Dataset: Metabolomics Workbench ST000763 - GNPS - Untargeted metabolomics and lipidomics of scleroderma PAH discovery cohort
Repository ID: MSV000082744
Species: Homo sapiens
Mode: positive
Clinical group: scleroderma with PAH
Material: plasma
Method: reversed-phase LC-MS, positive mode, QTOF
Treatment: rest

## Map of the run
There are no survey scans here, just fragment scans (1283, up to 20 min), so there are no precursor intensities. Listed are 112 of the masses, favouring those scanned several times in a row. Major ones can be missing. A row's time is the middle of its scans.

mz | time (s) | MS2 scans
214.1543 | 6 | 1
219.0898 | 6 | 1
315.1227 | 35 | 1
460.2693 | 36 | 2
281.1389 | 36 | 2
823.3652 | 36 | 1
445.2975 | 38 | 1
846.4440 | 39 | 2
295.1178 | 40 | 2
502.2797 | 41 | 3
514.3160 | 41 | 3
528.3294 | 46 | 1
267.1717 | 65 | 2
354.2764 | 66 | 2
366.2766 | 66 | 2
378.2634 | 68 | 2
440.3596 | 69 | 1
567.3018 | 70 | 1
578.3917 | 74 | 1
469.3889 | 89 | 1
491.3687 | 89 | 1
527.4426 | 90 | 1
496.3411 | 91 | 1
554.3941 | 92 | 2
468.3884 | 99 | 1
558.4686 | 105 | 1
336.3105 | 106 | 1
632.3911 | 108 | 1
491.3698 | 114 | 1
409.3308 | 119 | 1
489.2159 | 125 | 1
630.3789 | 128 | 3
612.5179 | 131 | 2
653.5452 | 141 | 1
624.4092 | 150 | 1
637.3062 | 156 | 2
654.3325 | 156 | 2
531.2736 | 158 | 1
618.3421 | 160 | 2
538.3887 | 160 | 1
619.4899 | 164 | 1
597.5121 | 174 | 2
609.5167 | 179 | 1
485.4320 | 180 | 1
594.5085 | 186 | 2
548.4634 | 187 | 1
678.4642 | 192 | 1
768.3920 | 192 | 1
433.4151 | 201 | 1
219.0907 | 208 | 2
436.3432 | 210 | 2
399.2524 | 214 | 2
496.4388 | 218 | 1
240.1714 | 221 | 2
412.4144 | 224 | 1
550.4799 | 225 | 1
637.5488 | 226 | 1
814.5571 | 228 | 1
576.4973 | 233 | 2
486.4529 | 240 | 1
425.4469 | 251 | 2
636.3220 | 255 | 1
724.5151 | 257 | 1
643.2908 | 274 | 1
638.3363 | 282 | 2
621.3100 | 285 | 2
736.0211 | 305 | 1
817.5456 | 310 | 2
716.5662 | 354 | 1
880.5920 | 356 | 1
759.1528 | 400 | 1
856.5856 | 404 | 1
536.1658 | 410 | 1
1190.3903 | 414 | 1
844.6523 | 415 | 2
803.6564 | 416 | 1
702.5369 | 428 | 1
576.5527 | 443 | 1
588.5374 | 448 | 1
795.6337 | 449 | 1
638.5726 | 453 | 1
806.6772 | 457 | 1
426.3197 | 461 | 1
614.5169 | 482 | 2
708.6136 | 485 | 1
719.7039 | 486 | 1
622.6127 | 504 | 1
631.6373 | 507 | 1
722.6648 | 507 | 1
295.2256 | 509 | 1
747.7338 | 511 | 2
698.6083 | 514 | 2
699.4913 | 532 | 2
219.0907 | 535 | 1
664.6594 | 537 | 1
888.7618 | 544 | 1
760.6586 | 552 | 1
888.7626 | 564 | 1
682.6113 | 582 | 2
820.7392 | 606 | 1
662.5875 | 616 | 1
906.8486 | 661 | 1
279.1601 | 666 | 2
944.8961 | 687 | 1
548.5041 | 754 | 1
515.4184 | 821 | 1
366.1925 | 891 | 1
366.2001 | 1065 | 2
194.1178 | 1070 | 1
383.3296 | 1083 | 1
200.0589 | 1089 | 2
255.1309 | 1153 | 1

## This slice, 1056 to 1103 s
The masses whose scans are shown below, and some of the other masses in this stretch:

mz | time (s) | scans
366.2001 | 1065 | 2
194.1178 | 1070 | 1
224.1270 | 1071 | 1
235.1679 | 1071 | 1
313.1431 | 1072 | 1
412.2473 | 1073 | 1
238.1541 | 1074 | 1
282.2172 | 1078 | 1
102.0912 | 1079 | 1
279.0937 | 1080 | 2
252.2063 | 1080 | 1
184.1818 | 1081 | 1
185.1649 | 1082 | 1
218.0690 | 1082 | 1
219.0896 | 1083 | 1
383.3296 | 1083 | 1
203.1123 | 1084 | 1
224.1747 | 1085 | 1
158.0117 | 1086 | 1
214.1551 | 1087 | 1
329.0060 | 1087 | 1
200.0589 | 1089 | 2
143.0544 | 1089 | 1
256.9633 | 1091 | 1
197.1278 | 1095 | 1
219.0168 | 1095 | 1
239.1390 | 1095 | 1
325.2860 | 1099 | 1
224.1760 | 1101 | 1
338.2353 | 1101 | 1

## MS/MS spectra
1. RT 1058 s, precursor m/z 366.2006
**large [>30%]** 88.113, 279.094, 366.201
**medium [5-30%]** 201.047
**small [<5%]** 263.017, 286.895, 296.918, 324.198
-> Small ions: 88.113 C5H14N+. Ranked ion formulas (unconfirmed): C22H28N3S+ 0.25. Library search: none.

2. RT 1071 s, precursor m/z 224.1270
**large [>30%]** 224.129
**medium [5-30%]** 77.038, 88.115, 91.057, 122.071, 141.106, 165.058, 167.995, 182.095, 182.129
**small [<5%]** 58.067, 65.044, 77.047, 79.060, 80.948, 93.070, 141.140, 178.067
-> Ion formula probably C12H18NO3+. A better scan would help confirm this.

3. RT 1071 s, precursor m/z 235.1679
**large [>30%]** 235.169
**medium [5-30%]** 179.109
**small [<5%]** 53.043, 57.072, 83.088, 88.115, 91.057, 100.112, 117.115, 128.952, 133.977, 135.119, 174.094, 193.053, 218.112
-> Ion formula C15H23O2+; adduct and structure open. A better scan would help confirm this.

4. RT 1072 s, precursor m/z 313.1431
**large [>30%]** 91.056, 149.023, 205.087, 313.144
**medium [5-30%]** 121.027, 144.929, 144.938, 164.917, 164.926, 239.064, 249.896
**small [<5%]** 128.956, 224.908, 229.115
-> [M+H]+ of C19H20O4; probably Benzyl butyl phthalate, CCCCOC(=O)c1ccccc1C(=O)OCc1ccccc1 or a near isomer. Likely class: Benzene and substituted derivatives. A better scan would help confirm this.
Peaks: m/z 313.144 precursor; m/z 205.087 C12H13O3+; m/z 149.023 C8H5O3+; m/z 91.056 C7H7+

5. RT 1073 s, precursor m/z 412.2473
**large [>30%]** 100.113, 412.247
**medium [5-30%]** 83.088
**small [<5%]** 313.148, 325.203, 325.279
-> Small ions: 100.113 C6H14N+. Ranked ion formulas (unconfirmed): C25H34NO4+ 0.53. The first would be C25H33NO4 as [M+H]+. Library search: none.

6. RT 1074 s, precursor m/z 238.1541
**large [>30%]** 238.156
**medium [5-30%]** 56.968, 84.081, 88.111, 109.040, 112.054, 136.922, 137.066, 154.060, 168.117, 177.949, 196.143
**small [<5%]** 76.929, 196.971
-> Mass differences fit C2H2O to 196.143. Small ions: 84.081 C5H10N+. Often a marker: 84.081 (lysine or pipecolate immonium); isomers are possible. Formula: undetermined. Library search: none.

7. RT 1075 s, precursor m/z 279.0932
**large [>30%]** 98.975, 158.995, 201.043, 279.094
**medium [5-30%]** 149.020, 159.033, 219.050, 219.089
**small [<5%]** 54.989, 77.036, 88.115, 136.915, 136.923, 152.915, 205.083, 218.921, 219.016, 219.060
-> Ion formula probably C18H16OP+. A better scan would help confirm this. Much of the strong signal is not assigned to this ion.

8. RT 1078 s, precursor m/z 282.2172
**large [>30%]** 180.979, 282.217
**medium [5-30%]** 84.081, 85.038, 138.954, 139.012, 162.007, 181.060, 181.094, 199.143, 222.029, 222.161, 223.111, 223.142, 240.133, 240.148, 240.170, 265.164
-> Mass differences fit C3H6 to 240.170. Small ions: 84.081 C5H10N+. Often a marker: 84.081 (lysine or pipecolate immonium); isomers are possible. Formula: undetermined. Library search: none.

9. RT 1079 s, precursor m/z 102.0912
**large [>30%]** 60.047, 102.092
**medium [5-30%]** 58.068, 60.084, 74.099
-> Ion formula probably C5H12NO+.

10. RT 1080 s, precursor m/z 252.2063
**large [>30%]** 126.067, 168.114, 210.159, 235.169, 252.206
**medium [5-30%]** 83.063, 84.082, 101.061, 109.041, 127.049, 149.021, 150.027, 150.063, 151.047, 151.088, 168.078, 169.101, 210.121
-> Mass differences fit C3H6 to 210.159. Ranked ion formulas (unconfirmed): C14H26N3O+ 0.15. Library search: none.

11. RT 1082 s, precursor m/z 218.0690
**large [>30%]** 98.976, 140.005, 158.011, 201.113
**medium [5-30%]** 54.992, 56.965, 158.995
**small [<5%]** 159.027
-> Likely calcium adduct ion: CaC5H17NO4Na+.

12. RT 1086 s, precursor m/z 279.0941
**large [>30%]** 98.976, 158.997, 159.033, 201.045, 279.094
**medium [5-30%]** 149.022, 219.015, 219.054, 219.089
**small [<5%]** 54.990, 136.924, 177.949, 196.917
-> Ion formula C18H16OP+; adduct and structure open. Much of the strong signal is not assigned to this ion.

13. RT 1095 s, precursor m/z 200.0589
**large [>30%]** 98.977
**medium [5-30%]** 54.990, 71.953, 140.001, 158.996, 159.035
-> Likely calcium adduct ion: CaC7H14NO3+.

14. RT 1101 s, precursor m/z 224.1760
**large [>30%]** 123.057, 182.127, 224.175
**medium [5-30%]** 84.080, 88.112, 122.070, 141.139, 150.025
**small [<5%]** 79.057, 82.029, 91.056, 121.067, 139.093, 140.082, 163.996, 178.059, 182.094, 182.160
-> Small ions: 141.139 C8H17N2+, 91.056 C7H7+, 88.112 C5H14N+, 84.080 C5H10N+, 82.029 C4H4NO+. Often a marker: 84.080 (lysine or pipecolate immonium); isomers are possible. Formula: undetermined. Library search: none.

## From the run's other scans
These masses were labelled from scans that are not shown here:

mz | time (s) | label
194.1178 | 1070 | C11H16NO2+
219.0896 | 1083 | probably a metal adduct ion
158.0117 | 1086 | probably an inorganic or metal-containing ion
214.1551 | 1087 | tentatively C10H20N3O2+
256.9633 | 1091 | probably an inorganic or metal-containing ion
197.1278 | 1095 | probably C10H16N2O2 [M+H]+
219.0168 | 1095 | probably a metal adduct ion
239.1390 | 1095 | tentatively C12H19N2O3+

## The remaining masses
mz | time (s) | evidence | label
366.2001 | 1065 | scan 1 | no label
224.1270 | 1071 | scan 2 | tentatively C12H18NO3+
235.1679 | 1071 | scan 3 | probably C15H23O2+
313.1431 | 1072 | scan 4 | likely Benzyl butyl phthalate or an isomer, C19H20O4 [M+H]+, usually a lab contaminant
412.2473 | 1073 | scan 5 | no label
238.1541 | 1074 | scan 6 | no label
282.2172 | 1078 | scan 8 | no label
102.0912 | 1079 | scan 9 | tentatively C5H12NO+
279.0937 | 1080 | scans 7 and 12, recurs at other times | tentatively C18H16OP+ (the spectrum may be mixed) (perhaps background, or a peak's tail)
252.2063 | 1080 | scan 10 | no label
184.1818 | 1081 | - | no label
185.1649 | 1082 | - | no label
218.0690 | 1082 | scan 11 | probably a calcium adduct ion
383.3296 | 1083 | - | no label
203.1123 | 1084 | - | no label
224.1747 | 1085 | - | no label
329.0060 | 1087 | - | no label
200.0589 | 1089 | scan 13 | probably a calcium adduct ion
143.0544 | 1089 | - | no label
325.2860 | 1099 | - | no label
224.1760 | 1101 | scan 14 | no label
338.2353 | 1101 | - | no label